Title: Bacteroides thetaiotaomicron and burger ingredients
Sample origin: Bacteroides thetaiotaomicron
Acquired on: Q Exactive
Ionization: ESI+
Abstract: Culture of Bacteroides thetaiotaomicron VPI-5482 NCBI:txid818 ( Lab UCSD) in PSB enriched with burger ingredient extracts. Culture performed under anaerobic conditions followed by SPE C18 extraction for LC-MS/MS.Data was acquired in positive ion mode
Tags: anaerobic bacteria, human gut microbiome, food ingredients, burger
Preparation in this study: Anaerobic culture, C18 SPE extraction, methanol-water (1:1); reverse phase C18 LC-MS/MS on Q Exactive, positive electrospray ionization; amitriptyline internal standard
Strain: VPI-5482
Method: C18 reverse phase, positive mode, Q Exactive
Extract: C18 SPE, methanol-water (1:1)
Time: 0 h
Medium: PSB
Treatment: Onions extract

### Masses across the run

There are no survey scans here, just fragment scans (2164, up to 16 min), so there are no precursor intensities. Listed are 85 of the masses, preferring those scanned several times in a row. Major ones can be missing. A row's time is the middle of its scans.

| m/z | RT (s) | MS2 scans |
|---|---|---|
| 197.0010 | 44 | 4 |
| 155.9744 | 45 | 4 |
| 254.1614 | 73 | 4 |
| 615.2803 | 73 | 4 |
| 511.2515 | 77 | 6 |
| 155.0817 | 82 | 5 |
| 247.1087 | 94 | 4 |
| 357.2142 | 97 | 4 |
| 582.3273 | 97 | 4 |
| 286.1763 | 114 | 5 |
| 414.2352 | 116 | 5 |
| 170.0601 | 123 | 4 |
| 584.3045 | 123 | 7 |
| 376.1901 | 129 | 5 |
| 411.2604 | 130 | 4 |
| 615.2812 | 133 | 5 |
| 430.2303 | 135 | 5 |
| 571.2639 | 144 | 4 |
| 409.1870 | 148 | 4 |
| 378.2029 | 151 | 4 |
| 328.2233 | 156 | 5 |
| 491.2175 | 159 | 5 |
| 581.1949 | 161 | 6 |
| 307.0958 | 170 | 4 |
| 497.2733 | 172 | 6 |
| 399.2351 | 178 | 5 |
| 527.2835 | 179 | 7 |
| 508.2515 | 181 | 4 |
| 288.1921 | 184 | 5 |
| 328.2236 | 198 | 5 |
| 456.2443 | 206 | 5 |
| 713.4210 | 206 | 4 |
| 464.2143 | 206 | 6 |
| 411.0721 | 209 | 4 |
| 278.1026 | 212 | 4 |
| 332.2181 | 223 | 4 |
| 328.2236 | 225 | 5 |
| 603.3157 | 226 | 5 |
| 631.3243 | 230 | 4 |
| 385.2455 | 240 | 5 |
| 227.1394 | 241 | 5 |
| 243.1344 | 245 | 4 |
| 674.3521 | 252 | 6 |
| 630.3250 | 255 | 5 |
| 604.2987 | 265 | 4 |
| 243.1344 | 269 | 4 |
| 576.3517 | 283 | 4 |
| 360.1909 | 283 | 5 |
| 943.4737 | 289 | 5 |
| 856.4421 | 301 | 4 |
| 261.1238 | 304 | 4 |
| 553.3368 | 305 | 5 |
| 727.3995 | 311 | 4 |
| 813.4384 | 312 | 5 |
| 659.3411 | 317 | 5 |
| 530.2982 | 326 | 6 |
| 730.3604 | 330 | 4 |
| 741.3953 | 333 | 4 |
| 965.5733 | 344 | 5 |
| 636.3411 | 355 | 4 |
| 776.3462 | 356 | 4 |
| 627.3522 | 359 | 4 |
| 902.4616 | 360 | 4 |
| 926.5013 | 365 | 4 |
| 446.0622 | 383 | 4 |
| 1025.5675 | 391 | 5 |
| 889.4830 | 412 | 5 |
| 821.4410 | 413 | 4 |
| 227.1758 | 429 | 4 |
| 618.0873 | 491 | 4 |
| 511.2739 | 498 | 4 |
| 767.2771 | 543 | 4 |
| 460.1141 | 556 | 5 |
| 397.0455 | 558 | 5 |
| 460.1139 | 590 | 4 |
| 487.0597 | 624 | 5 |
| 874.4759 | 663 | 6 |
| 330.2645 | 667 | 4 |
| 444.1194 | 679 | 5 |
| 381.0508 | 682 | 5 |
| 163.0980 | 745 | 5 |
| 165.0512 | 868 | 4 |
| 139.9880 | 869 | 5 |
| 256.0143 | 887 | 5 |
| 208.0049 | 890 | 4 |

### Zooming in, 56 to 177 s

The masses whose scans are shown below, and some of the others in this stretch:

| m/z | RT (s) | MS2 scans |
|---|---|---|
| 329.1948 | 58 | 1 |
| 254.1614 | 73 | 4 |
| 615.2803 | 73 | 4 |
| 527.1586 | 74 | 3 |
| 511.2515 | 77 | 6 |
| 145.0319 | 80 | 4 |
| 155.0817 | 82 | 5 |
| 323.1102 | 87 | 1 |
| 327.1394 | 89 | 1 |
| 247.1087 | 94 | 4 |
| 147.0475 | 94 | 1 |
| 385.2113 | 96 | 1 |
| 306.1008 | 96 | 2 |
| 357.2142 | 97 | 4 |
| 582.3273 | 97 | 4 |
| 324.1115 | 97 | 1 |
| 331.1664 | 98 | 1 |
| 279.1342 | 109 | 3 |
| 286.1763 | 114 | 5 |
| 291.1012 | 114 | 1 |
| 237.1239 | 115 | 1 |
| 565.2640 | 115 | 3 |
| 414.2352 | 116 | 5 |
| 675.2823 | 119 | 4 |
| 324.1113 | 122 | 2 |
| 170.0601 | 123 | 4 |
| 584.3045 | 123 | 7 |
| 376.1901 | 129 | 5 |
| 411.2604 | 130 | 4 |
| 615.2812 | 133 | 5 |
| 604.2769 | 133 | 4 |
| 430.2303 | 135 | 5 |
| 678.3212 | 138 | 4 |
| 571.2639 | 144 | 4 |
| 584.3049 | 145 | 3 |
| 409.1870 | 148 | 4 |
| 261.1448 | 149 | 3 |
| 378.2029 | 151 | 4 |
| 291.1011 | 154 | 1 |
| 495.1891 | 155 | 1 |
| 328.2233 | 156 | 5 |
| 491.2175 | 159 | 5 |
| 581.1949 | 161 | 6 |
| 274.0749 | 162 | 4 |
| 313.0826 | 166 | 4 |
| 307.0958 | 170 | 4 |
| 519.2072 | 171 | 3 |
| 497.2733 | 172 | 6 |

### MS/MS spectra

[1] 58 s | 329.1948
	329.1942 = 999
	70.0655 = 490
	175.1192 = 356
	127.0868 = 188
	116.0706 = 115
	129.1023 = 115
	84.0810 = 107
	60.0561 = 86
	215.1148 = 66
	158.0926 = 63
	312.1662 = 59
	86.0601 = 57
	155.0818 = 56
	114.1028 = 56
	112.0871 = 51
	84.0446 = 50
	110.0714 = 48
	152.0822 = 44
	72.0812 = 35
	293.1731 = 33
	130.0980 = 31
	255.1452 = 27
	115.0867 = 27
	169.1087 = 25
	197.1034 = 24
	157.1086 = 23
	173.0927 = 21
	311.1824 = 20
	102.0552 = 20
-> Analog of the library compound (CCC(C)C(N)C(=O)N1CCCC1C(=O)NC(CCCN=C(N)N)C(=O)O); mass difference -56.0626, -C4H8. 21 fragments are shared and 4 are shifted. So [M+H]+ of C13H24N6O4. The link is tentative.
Assigned peaks: 70.0655 C4H8N+ | 72.0812 C4H10N+ | 84.0446 C4H6NO+ | 84.0810 C5H10N+ | 110.0714 C5H8N3+ | 112.0871 C5H10N3+ | 114.1028 C5H12N3+ | 115.0867 C5H11N2O+ | 116.0706 C5H10NO2+ | 127.0868 C6H11N2O+ | 130.0980 C5H12N3O+ | 155.0818 C7H11N2O2+ | 157.1086 C6H13N4O+ | 158.0926 C6H12N3O2+ | 173.0927 C7H13N2O3+ | 175.1192 C6H15N4O2+ | 255.1452 C11H19N4O3+ | 293.1731 C13H21N6O2+ | 311.1824 C13H23N6O3+ | 312.1662 C13H22N5O4+ | 329.1942 C13H25N6O4+ precursor

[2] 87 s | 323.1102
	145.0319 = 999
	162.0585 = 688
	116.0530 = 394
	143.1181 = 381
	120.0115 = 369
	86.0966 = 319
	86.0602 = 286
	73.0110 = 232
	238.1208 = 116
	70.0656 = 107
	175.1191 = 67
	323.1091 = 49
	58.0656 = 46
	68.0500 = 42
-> The ion at 162.0585 would be the monomer if this is a proton-bound dimer. Candidate ion formulas, none certain: C12H23N2O4S2+ 0.13. Small ions: 143.1181 C7H15N2O+, 86.0966 C5H12N+, 86.0602 C4H8NO+, 70.0656 C4H8N+. Often a marker: 86.0966 (leucine or isoleucine immonium); isomers are possible.

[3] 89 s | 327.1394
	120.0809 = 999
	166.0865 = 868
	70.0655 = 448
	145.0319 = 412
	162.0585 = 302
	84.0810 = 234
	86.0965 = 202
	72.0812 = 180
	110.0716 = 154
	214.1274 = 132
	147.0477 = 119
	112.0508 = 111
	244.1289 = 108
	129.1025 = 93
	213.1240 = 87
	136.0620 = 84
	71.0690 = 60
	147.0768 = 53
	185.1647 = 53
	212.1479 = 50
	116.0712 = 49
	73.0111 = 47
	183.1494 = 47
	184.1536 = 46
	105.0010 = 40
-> Small ions: 166.0865 C9H12NO2+, 147.0768 C5H11N2O3+, 136.0620 C5H6N5+, 129.1025 C6H13N2O+, 120.0809 C8H10N+, 112.0508 C4H6N3O+, 110.0716 C5H8N3+, 86.0965 C5H12N+, 84.0810 C5H10N+, 72.0812 C4H10N+, 70.0655 C4H8N+. Often a marker: 120.0809 (phenylalanine immonium), 110.0716 (histidine immonium), 86.0965 (leucine or isoleucine immonium); isomers are possible.

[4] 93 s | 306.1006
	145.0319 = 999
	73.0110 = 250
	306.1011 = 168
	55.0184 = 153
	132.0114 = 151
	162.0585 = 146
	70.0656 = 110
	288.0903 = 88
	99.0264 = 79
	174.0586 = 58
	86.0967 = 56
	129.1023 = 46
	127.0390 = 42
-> Composition C12H20NO6S+; not identified further. (p = 0.98). Class: Carboxylic acids and derivatives.
Assigned peaks: 55.0184 C3H3O+ | 70.0656 C4H8N+ | 73.0110 C3H5S+ | 86.0967 C5H12N+ | 99.0264 C5H7S+ | 127.0390 C6H7O3+ | 132.0114 C4H6NO2S+ | 145.0319 C6H9O2S+ | 162.0585 C6H12NO2S+ | 174.0586 C7H12NO2S+ | 288.0903 C12H18NO5S+ | 306.1011 C12H20NO6S+ precursor

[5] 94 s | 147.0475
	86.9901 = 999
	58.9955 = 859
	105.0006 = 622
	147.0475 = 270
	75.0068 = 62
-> Ion C6H11O2S+, likely [M+H]+ of C6H10O2S; structure open. (p = 0.90).
Chance of each structure for C6H10O2S [M+H]+: 3-propan-2-ylsulfanylprop-2-enoic acid, CC(C)SC=CC(=O)O: 18% | 3-propylsulfanylprop-2-enoic acid, CCCSC=CC(=O)O: 6% | something else: 76%
Assigned peaks: 58.9955 C2H3S+ | 86.9901 C3H3OS+ | 105.0006 C3H5O2S+ | 147.0475 C6H11O2S+ precursor

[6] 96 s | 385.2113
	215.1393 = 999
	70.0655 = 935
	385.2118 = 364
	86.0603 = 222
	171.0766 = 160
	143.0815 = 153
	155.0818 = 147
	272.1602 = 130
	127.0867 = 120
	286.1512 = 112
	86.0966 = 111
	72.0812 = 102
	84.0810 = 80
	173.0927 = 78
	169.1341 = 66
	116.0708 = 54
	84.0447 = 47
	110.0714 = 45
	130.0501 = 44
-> Candidate ion formulas, none certain: C22H29N2O4+ 0.49. Small ions: 173.0927 C7H13N2O3+, 171.0766 C7H11N2O3+, 169.1341 C9H17N2O+, 155.0818 C7H11N2O2+, 143.0815 C6H11N2O2+, 127.0867 C6H11N2O+, 116.0708 C5H10NO2+, 86.0966 C5H12N+, 86.0603 C4H8NO+, 84.0810 C5H10N+, 72.0812 C4H10N+, 70.0655 C4H8N+. Often a marker: 70.0655 (proline immonium); isomers are possible.

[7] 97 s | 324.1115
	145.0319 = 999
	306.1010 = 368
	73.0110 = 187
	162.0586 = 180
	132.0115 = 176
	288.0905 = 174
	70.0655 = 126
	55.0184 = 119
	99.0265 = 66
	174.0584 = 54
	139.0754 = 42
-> Ion C12H22NO7S+, likely [M+H]+ of C12H21NO7S; structure open. (p = 0.99). Class: Carboxylic acids and derivatives.
Chance of each structure for C12H21NO7S [M+H]+: C=CCSCC(NCC(=O)C(O)C(O)C(O)CO)C(=O)O: 26% | C=CCSCC(NCC1(O)OCC(O)C(O)C1O)C(=O)O: 8% | C=CCSCC(NCC1(O)OC(CO)C(O)C1O)C(=O)O (in silico): 3% | something else: 63%
Assigned peaks: 55.0184 C3H3O+ | 70.0655 C4H8N+ | 73.0110 C3H5S+ | 99.0265 C5H7S+ | 132.0115 C4H6NO2S+ | 139.0754 C8H11O2+ | 145.0319 C6H9O2S+ | 162.0586 C6H12NO2S+ | 174.0584 C7H12NO2S+ | 288.0905 C12H18NO5S+ | 306.1010 C12H20NO6S+

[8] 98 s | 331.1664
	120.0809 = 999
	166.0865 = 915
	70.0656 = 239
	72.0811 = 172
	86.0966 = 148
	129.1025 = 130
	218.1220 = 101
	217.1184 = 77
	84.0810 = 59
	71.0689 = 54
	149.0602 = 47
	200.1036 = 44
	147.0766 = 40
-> Composition C18H23N2O4+; not identified further. (p = 1.00). Class: Carboxylic acids and derivatives.
Assigned peaks: 70.0656 C4H8N+ | 72.0811 C4H10N+ | 84.0810 C5H10N+ | 86.0966 C5H12N+ | 120.0809 C8H10N+ | 129.1025 C6H13N2O+ | 147.0766 C5H11N2O3+ | 149.0602 C9H9O2+ | 166.0865 C9H12NO2+ | 217.1184 C9H17N2O4+

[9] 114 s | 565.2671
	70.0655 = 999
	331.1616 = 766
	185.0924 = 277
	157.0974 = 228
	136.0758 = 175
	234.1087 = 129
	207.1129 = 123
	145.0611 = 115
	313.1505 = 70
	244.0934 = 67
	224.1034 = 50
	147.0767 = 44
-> Small ions: 157.0974 C7H13N2O2+, 145.0611 C5H9N2O3+, 136.0758 C8H10NO+, 70.0655 C4H8N+. Often a marker: 136.0758 (tyrosine immonium), 70.0655 (proline immonium); isomers are possible.

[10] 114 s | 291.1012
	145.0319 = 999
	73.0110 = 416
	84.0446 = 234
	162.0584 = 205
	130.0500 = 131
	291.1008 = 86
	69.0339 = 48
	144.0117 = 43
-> Putatively Glutamyl-S-allylcysteine (C11H18N2O5S, [M+H]+): C(=O)(O)C(N)CCC(=O)NC(CSCC=C)C(=O)O. Compound class: Carboxylic acids and derivatives.
Assigned peaks: 73.0110 C3H5S+ | 84.0446 C4H6NO+ | 130.0500 C5H8NO3+ from *C(=O)CCC(N)C(=O)O | 145.0319 C6H9O2S+ from *C(CSCC=C)C(=O)O | 162.0584 C6H12NO2S+ from *NC(CSCC=C)C(=O)O | 291.1008 C11H19N2O5S+ precursor

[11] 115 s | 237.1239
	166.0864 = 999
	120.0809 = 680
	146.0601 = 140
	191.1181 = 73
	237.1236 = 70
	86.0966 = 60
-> Ion C12H17N2O3+, likely [M+H]+ of C12H16N2O3; structure open. (p = 0.98). Class: Carboxylic acids and derivatives.
Chance of each structure for C12H16N2O3 [M+H]+: Ala-phe, CC(N)C(=O)NC(Cc1ccccc1)C(=O)O: 30% | something else: 70%
Assigned peaks: 86.0966 C5H12N+ | 120.0809 C8H10N+ | 146.0601 C9H8NO+ | 166.0864 C9H12NO2+ | 191.1181 C11H15N2O+ | 237.1236 C12H17N2O3+ precursor

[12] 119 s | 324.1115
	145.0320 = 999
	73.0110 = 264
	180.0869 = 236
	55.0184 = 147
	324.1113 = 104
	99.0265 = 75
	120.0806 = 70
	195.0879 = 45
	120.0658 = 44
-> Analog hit: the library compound | C=CCSCC(NCC(O)C(O)C(O)C(O)C(=O)O)C(=O)O | [M+H]+ | delta -15.9949 | -O. 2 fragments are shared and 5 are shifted. That gives C12H21NO7S ([M+H]+). The link is tentative.
Assigned peaks: 55.0184 C3H3O+ | 73.0110 C3H5S+ | 145.0320 C6H9O2S+ | 180.0869 C6H14NO5+ | 324.1113 C12H22NO7S+ precursor

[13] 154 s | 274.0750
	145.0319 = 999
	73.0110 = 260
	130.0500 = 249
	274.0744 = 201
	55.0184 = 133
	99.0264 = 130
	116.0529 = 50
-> Composition C11H16NO5S+; not identified further. (p = 0.99). Class: Carboxylic acids and derivatives.
Chance of each structure for C11H15NO5S [M+H]+: C=CCSCC(NC(=O)C1CCC(=O)O1)C(=O)O (in silico): 13% | C=CCSCC(NC(=O)CCC(=O)C=O)C(=O)O (in silico): 3% | something else: 84%
Assigned peaks: 55.0184 C3H3O+ | 73.0110 C3H5S+ | 99.0264 C5H7S+ | 116.0529 C5H10NS+ | 130.0500 C5H8NO3+ | 145.0319 C6H9O2S+ | 274.0744 C11H16NO5S+ precursor

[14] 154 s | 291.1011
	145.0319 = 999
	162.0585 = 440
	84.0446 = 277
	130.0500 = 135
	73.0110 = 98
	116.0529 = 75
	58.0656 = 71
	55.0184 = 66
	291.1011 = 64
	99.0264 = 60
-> Composition C11H19N2O5S+; not identified further. (p = 1.00). Class: Carboxylic acids and derivatives.
Assigned peaks: 55.0184 C3H3O+ | 58.0656 C3H8N+ | 73.0110 C3H5S+ | 84.0446 C4H6NO+ | 99.0264 C5H7S+ | 116.0529 C5H10NS+ | 130.0500 C5H8NO3+ | 145.0319 C6H9O2S+ | 162.0585 C6H12NO2S+ | 291.1011 C11H19N2O5S+ precursor

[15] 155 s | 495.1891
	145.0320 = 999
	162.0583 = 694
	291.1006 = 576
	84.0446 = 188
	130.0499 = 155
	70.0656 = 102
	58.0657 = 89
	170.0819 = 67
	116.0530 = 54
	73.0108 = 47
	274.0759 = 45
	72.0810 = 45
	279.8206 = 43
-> Small ions: 170.0819 C8H12NO3+, 130.0499 C5H8NO3+, 84.0446 C4H6NO+, 70.0656 C4H8N+, 58.0657 C3H8N+. Often a marker: 84.0446 (glutamate or glutamine fragment); isomers are possible.

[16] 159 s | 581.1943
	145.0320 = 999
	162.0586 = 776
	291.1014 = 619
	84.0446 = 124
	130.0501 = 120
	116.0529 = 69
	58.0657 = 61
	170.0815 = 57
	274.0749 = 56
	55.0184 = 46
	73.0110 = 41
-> Composition C22H37N4O10S2+; not identified further. (p = 0.95). Class: Carboxylic acids and derivatives.
Assigned peaks: 55.0184 C3H3O+ | 58.0657 C3H8N+ | 73.0110 C3H5S+ | 84.0446 C4H6NO+ | 116.0529 C5H10NS+ | 130.0501 C5H8NO3+ | 145.0320 C6H9O2S+ | 162.0586 C6H12NO2S+ | 170.0815 C8H12NO3+ | 274.0749 C11H16NO5S+

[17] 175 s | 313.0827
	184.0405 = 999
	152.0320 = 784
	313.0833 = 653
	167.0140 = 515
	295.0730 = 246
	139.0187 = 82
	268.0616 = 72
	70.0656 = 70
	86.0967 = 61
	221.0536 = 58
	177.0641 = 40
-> [M+Na]+ of C11H18N2O5S, probably Glutamyl-S-allylcysteine, C=CCSCC(NC(=O)CCC(N)C(=O)O)C(=O)O. (p = 0.85). Class: Carboxylic acids and derivatives.
Chance of each structure for C11H18N2O5S [M+Na]+: Glutamyl-S-allylcysteine, C=CCSCC(NC(=O)CCC(N)C(=O)O)C(=O)O: 85% | something else: 15%
Assigned peaks: 70.0656 C4H8N+ | 86.0967 C5H12N+ | 152.0320 C5H7NNaO3+ | 167.0140 C6H8NaO2S+ | 177.0641 C7H10N2NaO2+ | 184.0405 C6H11NNaO2S+ | 221.0536 C8H10N2NaO4+ | 268.0616 C10H15NNaO4S+ | 295.0730 C11H16N2NaO4S+ | 313.0833 C11H18N2NaO5S+ precursor

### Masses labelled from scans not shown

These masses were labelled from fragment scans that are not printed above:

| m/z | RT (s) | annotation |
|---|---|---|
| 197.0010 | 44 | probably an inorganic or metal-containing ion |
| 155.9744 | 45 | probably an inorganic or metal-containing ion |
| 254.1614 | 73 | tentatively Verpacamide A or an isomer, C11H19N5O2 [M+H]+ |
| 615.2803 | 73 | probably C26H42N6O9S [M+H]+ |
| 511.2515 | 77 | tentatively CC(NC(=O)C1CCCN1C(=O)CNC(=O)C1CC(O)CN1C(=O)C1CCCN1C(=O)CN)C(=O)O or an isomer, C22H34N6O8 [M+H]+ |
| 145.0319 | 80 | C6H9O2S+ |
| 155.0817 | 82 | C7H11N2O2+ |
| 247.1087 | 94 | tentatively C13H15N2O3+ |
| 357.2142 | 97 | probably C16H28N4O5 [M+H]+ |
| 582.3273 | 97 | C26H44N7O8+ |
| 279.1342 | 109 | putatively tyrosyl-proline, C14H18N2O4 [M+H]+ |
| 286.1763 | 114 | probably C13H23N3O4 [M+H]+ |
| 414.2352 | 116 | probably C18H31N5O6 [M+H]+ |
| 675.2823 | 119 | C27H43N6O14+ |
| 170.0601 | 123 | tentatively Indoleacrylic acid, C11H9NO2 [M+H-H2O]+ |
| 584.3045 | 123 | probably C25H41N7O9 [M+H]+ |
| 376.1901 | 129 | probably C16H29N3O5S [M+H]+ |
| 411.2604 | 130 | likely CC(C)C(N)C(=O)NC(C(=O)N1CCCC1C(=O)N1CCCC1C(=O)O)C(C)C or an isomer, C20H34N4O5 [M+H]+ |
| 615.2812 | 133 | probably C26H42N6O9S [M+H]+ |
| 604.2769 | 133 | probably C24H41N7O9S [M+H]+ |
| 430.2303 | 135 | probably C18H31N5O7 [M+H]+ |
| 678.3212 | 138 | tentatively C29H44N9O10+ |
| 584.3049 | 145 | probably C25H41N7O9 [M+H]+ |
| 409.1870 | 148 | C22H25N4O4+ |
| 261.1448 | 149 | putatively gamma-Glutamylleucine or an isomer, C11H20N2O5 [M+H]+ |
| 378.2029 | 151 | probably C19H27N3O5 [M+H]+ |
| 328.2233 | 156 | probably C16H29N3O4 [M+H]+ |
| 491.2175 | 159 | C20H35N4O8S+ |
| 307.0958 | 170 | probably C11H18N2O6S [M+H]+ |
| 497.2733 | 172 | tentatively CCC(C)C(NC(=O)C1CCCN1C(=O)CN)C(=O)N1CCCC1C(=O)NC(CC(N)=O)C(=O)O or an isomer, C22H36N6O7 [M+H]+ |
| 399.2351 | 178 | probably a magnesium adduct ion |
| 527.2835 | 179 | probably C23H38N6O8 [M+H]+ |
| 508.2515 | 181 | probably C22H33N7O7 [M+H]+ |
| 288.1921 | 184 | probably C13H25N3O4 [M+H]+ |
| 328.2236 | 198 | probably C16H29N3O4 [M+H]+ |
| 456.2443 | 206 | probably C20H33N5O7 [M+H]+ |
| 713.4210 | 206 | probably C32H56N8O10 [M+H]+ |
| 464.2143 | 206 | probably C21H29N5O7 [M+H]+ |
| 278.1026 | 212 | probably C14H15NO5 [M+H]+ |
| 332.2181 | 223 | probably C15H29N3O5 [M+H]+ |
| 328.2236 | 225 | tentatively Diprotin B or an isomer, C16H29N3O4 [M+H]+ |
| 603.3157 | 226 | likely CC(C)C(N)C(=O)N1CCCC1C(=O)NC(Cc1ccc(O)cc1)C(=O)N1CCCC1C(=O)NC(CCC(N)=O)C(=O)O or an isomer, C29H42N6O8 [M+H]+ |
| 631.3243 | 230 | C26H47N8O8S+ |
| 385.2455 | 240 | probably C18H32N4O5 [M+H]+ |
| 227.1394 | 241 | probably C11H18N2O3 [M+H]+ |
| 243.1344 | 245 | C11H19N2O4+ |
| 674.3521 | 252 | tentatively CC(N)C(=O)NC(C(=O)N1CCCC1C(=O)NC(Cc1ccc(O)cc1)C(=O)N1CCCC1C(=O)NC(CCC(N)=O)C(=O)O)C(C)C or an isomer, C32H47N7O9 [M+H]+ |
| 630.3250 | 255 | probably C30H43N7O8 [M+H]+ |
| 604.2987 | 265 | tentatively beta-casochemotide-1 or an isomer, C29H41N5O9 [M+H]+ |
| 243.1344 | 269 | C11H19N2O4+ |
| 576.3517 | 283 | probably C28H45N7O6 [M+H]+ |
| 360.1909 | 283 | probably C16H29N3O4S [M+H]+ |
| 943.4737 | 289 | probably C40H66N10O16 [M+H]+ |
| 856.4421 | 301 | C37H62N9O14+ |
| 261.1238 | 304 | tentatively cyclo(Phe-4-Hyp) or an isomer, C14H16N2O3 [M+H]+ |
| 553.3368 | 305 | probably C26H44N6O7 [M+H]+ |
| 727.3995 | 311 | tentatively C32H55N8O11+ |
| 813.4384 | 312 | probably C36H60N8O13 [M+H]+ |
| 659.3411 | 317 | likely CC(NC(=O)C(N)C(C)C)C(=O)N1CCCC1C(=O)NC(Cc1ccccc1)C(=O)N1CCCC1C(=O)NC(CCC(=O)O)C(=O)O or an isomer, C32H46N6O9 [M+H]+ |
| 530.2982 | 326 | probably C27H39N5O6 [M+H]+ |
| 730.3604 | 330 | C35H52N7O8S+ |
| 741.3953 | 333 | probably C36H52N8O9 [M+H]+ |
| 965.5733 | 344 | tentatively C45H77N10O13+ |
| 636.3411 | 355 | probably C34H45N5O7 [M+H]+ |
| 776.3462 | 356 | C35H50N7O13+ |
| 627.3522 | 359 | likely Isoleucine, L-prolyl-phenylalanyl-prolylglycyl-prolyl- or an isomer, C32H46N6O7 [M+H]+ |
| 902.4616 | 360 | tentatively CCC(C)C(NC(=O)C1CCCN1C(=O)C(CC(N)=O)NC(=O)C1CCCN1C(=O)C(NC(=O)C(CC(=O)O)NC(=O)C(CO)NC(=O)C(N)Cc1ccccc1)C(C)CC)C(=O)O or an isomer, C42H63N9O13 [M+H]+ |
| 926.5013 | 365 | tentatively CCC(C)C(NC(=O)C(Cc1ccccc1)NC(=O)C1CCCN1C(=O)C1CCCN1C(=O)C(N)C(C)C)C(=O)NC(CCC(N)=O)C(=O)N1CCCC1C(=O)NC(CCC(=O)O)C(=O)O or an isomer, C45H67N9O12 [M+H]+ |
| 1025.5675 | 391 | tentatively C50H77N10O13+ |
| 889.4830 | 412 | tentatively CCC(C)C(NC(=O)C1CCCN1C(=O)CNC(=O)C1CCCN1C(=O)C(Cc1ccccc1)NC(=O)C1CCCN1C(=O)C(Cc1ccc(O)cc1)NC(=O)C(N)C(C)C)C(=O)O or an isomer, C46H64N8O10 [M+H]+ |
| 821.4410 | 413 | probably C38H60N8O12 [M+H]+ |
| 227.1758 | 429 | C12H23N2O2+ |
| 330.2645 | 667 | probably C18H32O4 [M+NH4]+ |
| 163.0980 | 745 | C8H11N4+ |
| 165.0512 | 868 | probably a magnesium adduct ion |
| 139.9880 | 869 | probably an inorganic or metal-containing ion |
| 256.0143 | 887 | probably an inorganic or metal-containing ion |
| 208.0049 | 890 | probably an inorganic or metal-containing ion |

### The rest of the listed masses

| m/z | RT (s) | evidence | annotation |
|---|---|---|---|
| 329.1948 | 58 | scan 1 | probably C13H24N6O4 [M+H]+ |
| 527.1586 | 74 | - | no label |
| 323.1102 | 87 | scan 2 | no label |
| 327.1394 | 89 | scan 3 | no label |
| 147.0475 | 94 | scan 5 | probably C6H10O2S [M+H]+ |
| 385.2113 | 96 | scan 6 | no label |
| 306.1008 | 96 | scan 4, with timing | probably [M+H-H2O]+ of the molecule that gives 324.1115 (C12H21NO7S) |
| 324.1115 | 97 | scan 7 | probably C12H21NO7S [M+H]+ |
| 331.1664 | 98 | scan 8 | C18H23N2O4+ |
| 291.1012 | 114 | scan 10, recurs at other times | putatively Glutamyl-S-allylcysteine, C11H18N2O5S [M+H]+ (perhaps background, or a peak's tail) |
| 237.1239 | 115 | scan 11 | probably C12H16N2O3 [M+H]+ |
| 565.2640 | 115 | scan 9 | no label |
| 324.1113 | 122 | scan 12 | probably C12H21NO7S [M+H]+ |
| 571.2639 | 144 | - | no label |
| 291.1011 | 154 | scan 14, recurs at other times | C11H19N2O5S+ (perhaps background, or a peak's tail) |
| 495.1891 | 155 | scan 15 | no label |
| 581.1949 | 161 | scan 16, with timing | probably [2M+H]+ of the molecule that gives 313.0826 (likely Glutamyl-S-allylcysteine) |
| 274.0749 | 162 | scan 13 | C11H16NO5S+ |
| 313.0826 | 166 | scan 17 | likely Glutamyl-S-allylcysteine, C11H18N2O5S [M+Na]+ |
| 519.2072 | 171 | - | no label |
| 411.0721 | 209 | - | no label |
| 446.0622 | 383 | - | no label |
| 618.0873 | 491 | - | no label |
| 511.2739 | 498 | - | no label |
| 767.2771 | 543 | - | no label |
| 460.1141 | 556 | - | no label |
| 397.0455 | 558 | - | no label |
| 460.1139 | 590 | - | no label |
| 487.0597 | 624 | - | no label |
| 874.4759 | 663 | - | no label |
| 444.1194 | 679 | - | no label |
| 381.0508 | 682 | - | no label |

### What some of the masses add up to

- At 97 s, 2 masses probably come from one molecule, C12H21NO7S: 324.1115 [M+H]+ and 306.1008 [M+H-H2O]+.
- At 166 s, 2 masses probably come from one molecule, likely Glutamyl-S-allylcysteine (C11H18N2O5S): 313.0826 [M+Na]+ and 581.1949 [2M+H]+.